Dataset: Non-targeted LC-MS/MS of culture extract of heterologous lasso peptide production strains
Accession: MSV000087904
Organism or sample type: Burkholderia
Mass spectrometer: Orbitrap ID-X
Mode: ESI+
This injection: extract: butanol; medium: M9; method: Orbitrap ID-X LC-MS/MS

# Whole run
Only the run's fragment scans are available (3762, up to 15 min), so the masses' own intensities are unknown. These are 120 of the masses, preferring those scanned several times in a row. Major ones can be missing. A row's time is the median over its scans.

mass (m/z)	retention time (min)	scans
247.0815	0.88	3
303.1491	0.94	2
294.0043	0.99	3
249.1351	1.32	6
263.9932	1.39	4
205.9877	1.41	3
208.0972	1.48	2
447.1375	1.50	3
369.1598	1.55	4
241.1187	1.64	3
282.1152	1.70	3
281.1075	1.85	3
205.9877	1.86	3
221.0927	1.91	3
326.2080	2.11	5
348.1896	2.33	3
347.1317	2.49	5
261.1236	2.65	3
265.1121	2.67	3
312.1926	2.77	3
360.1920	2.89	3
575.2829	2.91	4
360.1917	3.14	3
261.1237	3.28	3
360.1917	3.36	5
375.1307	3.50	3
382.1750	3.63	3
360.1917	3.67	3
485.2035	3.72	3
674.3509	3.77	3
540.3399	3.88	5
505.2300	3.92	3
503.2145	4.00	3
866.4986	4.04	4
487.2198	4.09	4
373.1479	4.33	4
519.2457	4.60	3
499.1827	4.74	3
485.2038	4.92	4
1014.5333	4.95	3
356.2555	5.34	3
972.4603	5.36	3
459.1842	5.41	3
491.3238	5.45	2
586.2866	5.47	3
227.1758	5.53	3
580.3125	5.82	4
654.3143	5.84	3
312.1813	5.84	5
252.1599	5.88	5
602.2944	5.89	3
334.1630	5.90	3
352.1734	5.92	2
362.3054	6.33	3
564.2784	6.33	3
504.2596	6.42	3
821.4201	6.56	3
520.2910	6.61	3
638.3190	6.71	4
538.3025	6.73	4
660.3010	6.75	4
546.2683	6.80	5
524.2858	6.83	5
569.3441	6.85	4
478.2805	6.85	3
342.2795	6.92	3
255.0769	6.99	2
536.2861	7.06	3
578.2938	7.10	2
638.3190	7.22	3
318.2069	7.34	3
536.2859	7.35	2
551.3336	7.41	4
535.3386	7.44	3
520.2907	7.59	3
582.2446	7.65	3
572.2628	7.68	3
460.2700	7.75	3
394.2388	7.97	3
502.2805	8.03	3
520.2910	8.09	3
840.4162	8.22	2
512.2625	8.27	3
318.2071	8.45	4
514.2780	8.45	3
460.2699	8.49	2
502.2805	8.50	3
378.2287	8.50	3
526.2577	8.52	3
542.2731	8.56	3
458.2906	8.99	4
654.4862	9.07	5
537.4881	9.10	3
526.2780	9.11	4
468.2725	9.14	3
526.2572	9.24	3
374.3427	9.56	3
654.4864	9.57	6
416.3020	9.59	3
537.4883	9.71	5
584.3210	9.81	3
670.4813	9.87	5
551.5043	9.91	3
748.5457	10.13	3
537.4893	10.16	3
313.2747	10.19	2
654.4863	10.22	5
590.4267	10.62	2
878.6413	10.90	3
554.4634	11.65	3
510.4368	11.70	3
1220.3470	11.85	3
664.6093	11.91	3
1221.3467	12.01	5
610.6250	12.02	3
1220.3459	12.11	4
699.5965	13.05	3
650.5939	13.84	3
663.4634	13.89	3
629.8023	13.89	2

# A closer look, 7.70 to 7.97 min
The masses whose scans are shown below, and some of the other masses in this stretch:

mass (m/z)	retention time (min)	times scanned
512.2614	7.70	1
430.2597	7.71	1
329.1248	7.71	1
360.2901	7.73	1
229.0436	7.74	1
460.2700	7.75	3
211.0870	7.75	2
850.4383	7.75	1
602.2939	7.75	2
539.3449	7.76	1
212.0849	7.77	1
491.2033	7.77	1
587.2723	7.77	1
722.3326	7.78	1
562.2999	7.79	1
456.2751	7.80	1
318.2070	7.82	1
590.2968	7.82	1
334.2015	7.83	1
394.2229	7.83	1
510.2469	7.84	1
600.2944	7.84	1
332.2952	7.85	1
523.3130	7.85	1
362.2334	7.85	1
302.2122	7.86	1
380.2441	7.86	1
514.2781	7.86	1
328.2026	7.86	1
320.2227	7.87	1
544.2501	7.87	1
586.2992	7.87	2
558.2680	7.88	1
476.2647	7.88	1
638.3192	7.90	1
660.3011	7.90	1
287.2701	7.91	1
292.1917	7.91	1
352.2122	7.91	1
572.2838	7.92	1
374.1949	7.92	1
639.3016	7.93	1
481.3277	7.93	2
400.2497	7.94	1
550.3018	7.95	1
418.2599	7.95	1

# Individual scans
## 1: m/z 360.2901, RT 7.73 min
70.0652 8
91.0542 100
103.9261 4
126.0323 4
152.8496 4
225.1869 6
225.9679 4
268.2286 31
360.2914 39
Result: The ion is C23H38NO2+. A better scan would help confirm this.
Peak formulas, by exact mass:
70.0652 C4H8N+
91.0542 C7H7+
360.2914 C23H38NO2+ (precursor)

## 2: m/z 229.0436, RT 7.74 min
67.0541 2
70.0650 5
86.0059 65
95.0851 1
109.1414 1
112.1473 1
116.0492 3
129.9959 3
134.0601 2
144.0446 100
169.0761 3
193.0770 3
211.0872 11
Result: Likely Indothiazinone, O=C(c1nccs1)c1c[nH]c2ccccc12 (C12H8N2OS, [M+H]+). Likely class: Indoles and derivatives.
Peak formulas, by exact mass:
86.0059 C3H4NS+
144.0446 C9H6NO+ (C3H3NS lost)
Chance of each structure for C12H8N2OS [M+H]+:
Indothiazinone, O=C(c1nccs1)c1c[nH]c2ccccc12: 80%
other: 20%

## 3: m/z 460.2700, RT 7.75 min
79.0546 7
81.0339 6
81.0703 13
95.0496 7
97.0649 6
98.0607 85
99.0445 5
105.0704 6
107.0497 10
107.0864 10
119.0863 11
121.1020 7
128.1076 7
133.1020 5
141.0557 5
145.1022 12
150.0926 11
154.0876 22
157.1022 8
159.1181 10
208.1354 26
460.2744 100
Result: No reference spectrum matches. Formula: undetermined. Fragments with one fitting formula: 128.1076 C7H14NO+, 107.0497 C7H7O+, 105.0704 C8H9+, 99.0445 C5H7O2+, 98.0607 C5H8NO+, 97.0649 C6H9O+, 95.0496 C6H7O+, 81.0703 C6H9+, 81.0339 C5H5O+, 79.0546 C6H7+.

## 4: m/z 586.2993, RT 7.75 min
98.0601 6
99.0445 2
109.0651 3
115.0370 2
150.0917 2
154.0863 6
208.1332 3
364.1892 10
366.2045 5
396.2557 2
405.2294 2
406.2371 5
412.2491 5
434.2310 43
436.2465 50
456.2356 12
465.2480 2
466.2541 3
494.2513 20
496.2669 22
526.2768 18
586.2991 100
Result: Tentatively COC1(C)CC2(CO2)C(OC(C)=O)C(C=CC(C)=CCC2OC(C)C(NC(=O)C=CC(C)OC(C)=O)CC2C)O1 or a related isomer (C30H45NO9, [M+Na]+).
Peak formulas, by exact mass:
98.0601 C5H8NO+
109.0651 C7H9O+
154.0863 C8H12NO2+
208.1332 C12H18NO2+
364.1892 C21H27NNaO3+
366.2045 C21H29NNaO3+
412.2491 C25H34NO4+
436.2465 C25H35NNaO4+
456.2356 C24H35NNaO6+
465.2480 C25H37O8+
494.2513 C27H37NNaO6+ (C3H8O3 lost)
496.2669 C27H39NNaO6+ (C3H6O3 lost)
526.2768 C28H41NNaO7+ (C2H4O2 lost)
586.2991 C30H45NNaO9+ (precursor)
Chance of each structure for C30H45NO9 [M+Na]+:
COC(=O)CC1CC2(CO2)C(OC)C(C=CC(C)=CCC2OC(C)C(NC(=O)C=CC(C)OC(C)=O)CC2C)O1: 8%
COC1(C)CC2(CO2)C(OC(C)=O)C(C=CC(C)=CCC2OC(C)C(NC(=O)C=CC(C)OC(C)=O)CC2C)O1: 8%
other: 84%

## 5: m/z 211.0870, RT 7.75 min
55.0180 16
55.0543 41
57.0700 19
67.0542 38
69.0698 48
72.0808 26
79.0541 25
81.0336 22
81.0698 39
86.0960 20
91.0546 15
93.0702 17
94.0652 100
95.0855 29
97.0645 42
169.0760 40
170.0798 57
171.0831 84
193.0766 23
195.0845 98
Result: Tentative composition C13H11N2O+.

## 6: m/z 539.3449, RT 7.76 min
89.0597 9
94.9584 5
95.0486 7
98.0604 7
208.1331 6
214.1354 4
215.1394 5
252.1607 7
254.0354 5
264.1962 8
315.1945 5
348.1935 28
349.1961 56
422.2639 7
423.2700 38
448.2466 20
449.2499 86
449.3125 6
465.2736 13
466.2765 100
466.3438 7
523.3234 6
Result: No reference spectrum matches. Formula: undetermined. Fragments with one fitting formula: 98.0604 C5H8NO+, 89.0597 C4H9O2+.

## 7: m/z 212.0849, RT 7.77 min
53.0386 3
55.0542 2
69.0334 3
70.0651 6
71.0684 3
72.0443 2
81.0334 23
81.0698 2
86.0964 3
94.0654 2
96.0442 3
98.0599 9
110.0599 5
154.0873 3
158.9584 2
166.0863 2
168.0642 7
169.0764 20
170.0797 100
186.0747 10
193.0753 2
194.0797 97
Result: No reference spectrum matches. Formula: undetermined. Fragments with one fitting formula: 110.0599 C6H8NO+, 98.0599 C5H8NO+, 81.0334 C5H5O+, 70.0651 C4H8N+.

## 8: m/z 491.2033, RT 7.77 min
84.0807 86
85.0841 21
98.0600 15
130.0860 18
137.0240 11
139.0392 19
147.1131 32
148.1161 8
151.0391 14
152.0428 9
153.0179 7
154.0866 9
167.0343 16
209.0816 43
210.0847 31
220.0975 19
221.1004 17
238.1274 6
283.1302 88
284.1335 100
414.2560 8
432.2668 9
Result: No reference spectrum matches. Formula: undetermined. Fragments with one fitting formula: 154.0866 C8H12NO2+, 147.1131 C6H15N2O2+, 139.0392 C7H7O3+, 130.0860 C6H12NO2+, 98.0600 C5H8NO+, 84.0807 C5H10N+. Possible markers: 84.0807 (lysine or pipecolate immonium).

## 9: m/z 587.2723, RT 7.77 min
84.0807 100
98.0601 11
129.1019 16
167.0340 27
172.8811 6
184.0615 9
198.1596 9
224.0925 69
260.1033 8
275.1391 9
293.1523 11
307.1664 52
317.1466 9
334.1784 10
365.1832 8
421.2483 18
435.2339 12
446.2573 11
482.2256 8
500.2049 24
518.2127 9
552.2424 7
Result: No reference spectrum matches. Formula: undetermined. Fragments with one fitting formula: 129.1019 C6H13N2O+, 98.0601 C5H8NO+, 84.0807 C5H10N+. Possible markers: 84.0807 (lysine or pipecolate immonium).

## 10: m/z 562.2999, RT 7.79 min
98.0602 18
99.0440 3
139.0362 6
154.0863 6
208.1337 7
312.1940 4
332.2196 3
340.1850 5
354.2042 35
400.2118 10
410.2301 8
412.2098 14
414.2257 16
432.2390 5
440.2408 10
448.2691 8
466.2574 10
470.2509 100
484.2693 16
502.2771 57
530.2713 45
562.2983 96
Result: C28H45NNaO9+; most likely C28H45NO9 as [M+Na]+. No structure assigned. Likely class: Organooxygen compounds.
Peak formulas, by exact mass:
98.0602 C5H8NO+
139.0362 C5H8NaO3+
154.0863 C8H12NO2+
208.1337 C12H18NO2+
312.1940 C18H27NNaO2+
354.2042 C20H29NNaO3+
410.2301 C23H33NNaO4+
412.2098 C22H31NNaO5+
414.2257 C22H33NNaO5+
432.2390 C24H34NO6+
440.2408 C24H35NNaO5+
448.2691 C25H38NO6+
470.2509 C25H37NNaO6+ (C3H8O3 lost)
484.2693 C28H38NO6+
502.2771 C26H41NNaO7+ (C2H4O2 lost)
530.2713 C27H41NNaO8+ (CH4O lost)
562.2983 C28H45NNaO9+ (precursor)
Chance of each structure for C28H45NO9 [M+Na]+:
COC1(C)CC(O)(CO)C(O)C(C=CC(C)=CCC2OC(C)C(NC(=O)C=CC(C)OC(C)=O)CC2C)O1 (in silico): 19%
CCC(=O)OC(C)C=CC(=O)NC1CC(C)C(CC=C(C)C=CC2OC(C)(O)CC(O)(CO)C2O)OC1C (in silico): 4%
CC(=O)OCC1(O)C(O)C(C=CC(C)=CCC2OC(C)C(NC(=O)C=CC(C)C)CC2C)OC(C)(O)C1O: 4%
other: 73%

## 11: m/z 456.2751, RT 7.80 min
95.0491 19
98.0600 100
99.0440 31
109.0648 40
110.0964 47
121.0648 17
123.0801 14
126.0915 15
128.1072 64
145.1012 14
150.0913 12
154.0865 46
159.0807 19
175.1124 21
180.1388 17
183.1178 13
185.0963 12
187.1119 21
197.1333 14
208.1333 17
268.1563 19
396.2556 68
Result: The ion is C27H38NO5+.
Peak formulas, by exact mass:
95.0491 C6H7O+
98.0600 C5H8NO+
99.0440 C5H7O2+
109.0648 C7H9O+
110.0964 C7H12N+
121.0648 C8H9O+
123.0801 C8H11O+
126.0915 C7H12NO+
128.1072 C7H14NO+
145.1012 C11H13+
150.0913 C9H12NO+
154.0865 C8H12NO2+
159.0807 C11H11O+
175.1124 C12H15O+
180.1388 C11H18NO+
183.1178 C14H15+
185.0963 C13H13O+
187.1119 C13H15O+
197.1333 C15H17+
208.1333 C12H18NO2+

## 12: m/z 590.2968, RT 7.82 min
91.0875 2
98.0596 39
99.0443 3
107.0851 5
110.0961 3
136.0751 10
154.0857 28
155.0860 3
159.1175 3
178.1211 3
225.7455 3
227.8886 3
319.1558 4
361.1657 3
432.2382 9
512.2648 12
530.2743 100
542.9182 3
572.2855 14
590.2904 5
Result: Tentative composition C31H44NO10+.
Peak formulas, by exact mass:
98.0596 C5H8NO+
107.0851 C8H11+
136.0751 C8H10NO+
154.0857 C8H12NO2+
432.2382 C24H34NO6+
512.2648 C29H38NO7+ (C2H6O3 lost)
530.2743 C29H40NO8+ (C2H4O2 lost)
572.2855 C31H42NO9+ (H2O lost)
590.2904 C31H44NO10+ (precursor)

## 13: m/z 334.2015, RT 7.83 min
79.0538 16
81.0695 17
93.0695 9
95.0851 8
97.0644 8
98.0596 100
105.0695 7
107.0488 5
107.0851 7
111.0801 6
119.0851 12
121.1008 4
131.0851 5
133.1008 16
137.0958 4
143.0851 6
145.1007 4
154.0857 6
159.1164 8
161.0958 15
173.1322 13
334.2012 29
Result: The ion is C19H28NO4+.
Peak formulas, by exact mass:
79.0538 C6H7+
81.0695 C6H9+
93.0695 C7H9+
95.0851 C7H11+
97.0644 C6H9O+
98.0596 C5H8NO+
105.0695 C8H9+
107.0488 C7H7O+
107.0851 C8H11+
111.0801 C7H11O+
119.0851 C9H11+
121.1008 C9H13+
131.0851 C10H11+
133.1008 C10H13+
137.0958 C9H13O+
143.0851 C11H11+
145.1007 C11H13+
154.0857 C8H12NO2+
159.1164 C12H15+
161.0958 C11H13O+
173.1322 C13H17+
334.2012 C19H28NO4+ (precursor)

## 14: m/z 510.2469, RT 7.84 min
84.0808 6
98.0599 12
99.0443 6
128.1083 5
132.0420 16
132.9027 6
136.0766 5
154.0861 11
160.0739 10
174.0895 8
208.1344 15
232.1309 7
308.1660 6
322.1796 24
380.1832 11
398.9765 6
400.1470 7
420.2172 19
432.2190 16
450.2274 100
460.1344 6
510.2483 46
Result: The ion is C27H37NNaO7+. Another ion of the same compound would help confirm this.
Peak formulas, by exact mass:
84.0808 C5H10N+
98.0599 C5H8NO+
99.0443 C5H7O2+
132.0420 C6H7NNaO+
136.0766 C8H10NO+
154.0861 C8H12NO2+
160.0739 C8H11NNaO+
174.0895 C9H13NNaO+
232.1309 C12H19NNaO2+
322.1796 C21H24NO2+
380.1832 C21H27NNaO4+
420.2172 C26H30NO4+
450.2274 C27H32NO5+
510.2483 C27H37NNaO7+ (precursor)

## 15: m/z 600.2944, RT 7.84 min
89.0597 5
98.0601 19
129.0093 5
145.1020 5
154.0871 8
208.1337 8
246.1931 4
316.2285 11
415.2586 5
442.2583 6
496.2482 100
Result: Tentative composition C30H47ClNO9+.

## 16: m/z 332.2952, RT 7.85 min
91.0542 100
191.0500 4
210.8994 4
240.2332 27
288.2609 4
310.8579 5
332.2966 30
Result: The ion is C22H38NO+.
Peak formulas, by exact mass:
91.0542 C7H7+
240.2332 C15H30NO+ (C7H8 lost)
332.2966 C22H38NO+ (precursor)
Chance of each structure for C22H37NO [M+H]+:
N-Benzylpentadecanamide, CCCCCCCCCCCCCCC(=O)NCc1ccccc1: 13%
CC(C)CCC1(CCNCc2ccccc2)CCOC(C(C)C)C1: 3%
other: 84%

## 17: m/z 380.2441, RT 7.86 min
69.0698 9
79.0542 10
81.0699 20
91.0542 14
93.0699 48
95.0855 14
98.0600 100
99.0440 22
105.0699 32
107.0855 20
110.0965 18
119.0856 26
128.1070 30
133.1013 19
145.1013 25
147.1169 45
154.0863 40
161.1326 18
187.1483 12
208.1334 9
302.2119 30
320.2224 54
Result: C21H34NO5+; most likely C21H33NO5 as [M+H]+. No structure assigned.
Peak formulas, by exact mass:
69.0698 C5H9+
79.0542 C6H7+
81.0699 C6H9+
91.0542 C7H7+
93.0699 C7H9+
95.0855 C7H11+
98.0600 C5H8NO+
99.0440 C5H7O2+
105.0699 C8H9+
107.0855 C8H11+
110.0965 C7H12N+
119.0856 C9H11+
128.1070 C7H14NO+
133.1013 C10H13+
145.1013 C11H13+
147.1169 C11H15+
154.0863 C8H12NO2+
161.1326 C12H17+
187.1483 C14H19+
208.1334 C12H18NO2+
302.2119 C19H28NO2+ (C2H6O3 lost)
320.2224 C19H30NO3+ (C2H4O2 lost)

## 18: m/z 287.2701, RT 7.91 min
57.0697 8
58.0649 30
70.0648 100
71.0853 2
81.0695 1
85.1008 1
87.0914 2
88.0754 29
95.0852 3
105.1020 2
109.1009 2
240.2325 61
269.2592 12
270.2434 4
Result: C16H35N2O2+; most likely C16H34N2O2 as [M+H]+. No structure assigned.
Peak formulas, by exact mass:
57.0697 C4H9+
58.0649 C3H8N+
70.0648 C4H8N+
88.0754 C4H10NO+
240.2325 C15H30NO+ (CH5NO lost)
269.2592 C16H33N2O+ (H2O lost)

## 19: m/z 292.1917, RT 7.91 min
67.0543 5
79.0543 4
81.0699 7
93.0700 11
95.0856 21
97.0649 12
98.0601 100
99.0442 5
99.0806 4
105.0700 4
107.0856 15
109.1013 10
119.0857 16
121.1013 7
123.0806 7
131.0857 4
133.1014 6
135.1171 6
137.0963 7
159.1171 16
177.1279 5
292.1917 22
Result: The ion is C17H26NO3+.
Peak formulas, by exact mass:
67.0543 C5H7+
79.0543 C6H7+
81.0699 C6H9+
93.0700 C7H9+
95.0856 C7H11+
97.0649 C6H9O+
98.0601 C5H8NO+
99.0442 C5H7O2+
105.0700 C8H9+
107.0856 C8H11+
109.1013 C8H13+
119.0857 C9H11+
121.1013 C9H13+
123.0806 C8H11O+
131.0857 C10H11+
133.1014 C10H13+
135.1171 C10H15+
137.0963 C9H13O+
159.1171 C12H15+
177.1279 C12H17O+
292.1917 C17H26NO3+ (precursor)

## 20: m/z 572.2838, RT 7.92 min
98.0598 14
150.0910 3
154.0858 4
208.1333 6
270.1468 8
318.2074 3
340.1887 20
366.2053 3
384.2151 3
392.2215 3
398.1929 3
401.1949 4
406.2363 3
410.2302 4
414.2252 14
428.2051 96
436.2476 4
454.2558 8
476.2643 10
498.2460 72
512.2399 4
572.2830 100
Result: C29H43NNaO9+; most likely C29H43NO9 as [M+Na]+. No structure assigned. Likely class: Organooxygen compounds.
Peak formulas, by exact mass:
98.0598 C5H8NO+
154.0858 C8H12NO2+
208.1333 C12H18NO2+
270.1468 C15H21NNaO2+
340.1887 C19H27NNaO3+
410.2302 C23H33NNaO4+
414.2252 C22H33NNaO5+
428.2051 C22H31NNaO6+
454.2558 C25H37NNaO5+
476.2643 C26H38NO7+ (C3H5NaO2 lost)
498.2460 C26H37NNaO7+ (C3H6O2 lost)
572.2830 C29H43NNaO9+ (precursor)

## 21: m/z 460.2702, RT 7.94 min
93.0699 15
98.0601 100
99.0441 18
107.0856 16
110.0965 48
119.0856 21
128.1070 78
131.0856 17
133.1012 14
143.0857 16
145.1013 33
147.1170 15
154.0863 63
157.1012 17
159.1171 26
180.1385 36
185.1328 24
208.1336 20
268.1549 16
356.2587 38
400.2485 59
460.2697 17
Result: The ion is C26H38NO6+.
Peak formulas, by exact mass:
93.0699 C7H9+
98.0601 C5H8NO+
99.0441 C5H7O2+
107.0856 C8H11+
110.0965 C7H12N+
119.0856 C9H11+
128.1070 C7H14NO+
131.0856 C10H11+
133.1012 C10H13+
143.0857 C11H11+
145.1013 C11H13+
147.1170 C11H15+
154.0863 C8H12NO2+
157.1012 C12H13+
159.1171 C12H15+
180.1385 C11H18NO+
185.1328 C14H17+
208.1336 C12H18NO2+
268.1549 C14H22NO4+
356.2587 C23H34NO2+
400.2485 C24H34NO4+ (C2H4O2 lost)
460.2697 C26H38NO6+ (precursor)
Chance of each structure:
CC(=O)OC(C)C=CC(=O)NC1CC(C)C(CC=C(C)C=CC2OCCC3(CO3)C2O)OC1C as [M+H-H2O]+: 18%
Spliceostatin E, CC(=O)OC(C)C=CC(=O)NC1CC(C)C(CC=C(C)C=CC2CC(C)=CC(=O)O2)OC1C as [M+H]+: 13%
other: 69%

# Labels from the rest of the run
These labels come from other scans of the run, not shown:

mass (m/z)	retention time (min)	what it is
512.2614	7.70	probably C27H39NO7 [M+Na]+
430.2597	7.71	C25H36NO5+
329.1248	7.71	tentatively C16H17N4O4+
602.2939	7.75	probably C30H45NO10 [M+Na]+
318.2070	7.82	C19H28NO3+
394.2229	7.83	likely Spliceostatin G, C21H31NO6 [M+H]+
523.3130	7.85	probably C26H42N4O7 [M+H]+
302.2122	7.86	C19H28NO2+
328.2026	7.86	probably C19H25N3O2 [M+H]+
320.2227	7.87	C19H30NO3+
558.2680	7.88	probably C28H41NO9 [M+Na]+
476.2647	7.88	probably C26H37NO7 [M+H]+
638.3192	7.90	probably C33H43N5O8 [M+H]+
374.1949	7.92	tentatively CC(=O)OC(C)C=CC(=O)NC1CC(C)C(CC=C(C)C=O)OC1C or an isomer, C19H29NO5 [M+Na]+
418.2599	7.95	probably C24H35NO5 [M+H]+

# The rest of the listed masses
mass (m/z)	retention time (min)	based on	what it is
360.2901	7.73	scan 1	probably C23H38NO2+
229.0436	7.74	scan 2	likely Indothiazinone, C12H8N2OS [M+H]+
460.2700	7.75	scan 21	C26H38NO6+
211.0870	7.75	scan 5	tentatively C13H11N2O+
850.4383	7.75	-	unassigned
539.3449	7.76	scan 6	unassigned
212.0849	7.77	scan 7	unassigned
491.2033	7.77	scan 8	unassigned
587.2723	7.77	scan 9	unassigned
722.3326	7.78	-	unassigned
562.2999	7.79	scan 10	probably C28H45NO9 [M+Na]+
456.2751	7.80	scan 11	C27H38NO5+
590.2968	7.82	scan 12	tentatively C31H44NO10+
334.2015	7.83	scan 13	C19H28NO4+
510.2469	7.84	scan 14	probably C27H37NNaO7+
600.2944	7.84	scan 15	tentatively C30H47ClNO9+
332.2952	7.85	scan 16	C22H38NO+
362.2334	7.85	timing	probably [M+H-H2O]+ of the molecule that gives 380.2441 (C21H33NO5)
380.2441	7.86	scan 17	probably C21H33NO5 [M+H]+
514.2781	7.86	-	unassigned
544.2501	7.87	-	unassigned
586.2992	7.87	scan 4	tentatively COC1(C)CC2(CO2)C(OC(C)=O)C(C=CC(C)=CCC2OC(C)C(NC(=O)C=CC(C)OC(C)=O)CC2C)O1 or an isomer, C30H45NO9 [M+Na]+
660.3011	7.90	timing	probably [M+Na]+ of the molecule that gives 638.3192 (C33H43N5O8)
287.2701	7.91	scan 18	probably C16H34N2O2 [M+H]+
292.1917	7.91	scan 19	C17H26NO3+
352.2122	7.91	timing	probably [M+H]+ of the molecule that gives 374.1949 (tentatively CC(=O)OC(C)C=CC(=O)NC1CC(C)C(CC=C(C)C=O)OC1C or an isomer)
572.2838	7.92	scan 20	probably C29H43NO9 [M+Na]+
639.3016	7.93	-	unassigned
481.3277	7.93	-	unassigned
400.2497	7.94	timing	probably [M+H-H2O]+ of the molecule that gives 418.2599 (C24H35NO5)
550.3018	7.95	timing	probably [M+H]+ of the molecule that gives 572.2838 (C29H43NO9)

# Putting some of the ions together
- At 7.86 min, 2 masses probably come from one molecule, C21H33NO5: 380.2441 [M+H]+ and 362.2334 [M+H-H2O]+.
- At 7.90 min, 2 masses probably come from one molecule, C33H43N5O8: 638.3192 [M+H]+ and 660.3011 [M+Na]+.
- At 7.92 min, 2 masses probably come from one molecule, C29H43NO9: 572.2838 [M+Na]+ and 550.3018 [M+H]+.
- At 7.92 min, 2 masses probably come from one molecule, tentatively CC(=O)OC(C)C=CC(=O)NC1CC(C)C(CC=C(C)C=O)OC1C or an isomer (C19H29NO5): 374.1949 [M+Na]+ and 352.2122 [M+H]+.
- At 7.95 min, 2 masses probably come from one molecule, C24H35NO5: 418.2599 [M+H]+ and 400.2497 [M+H-H2O]+.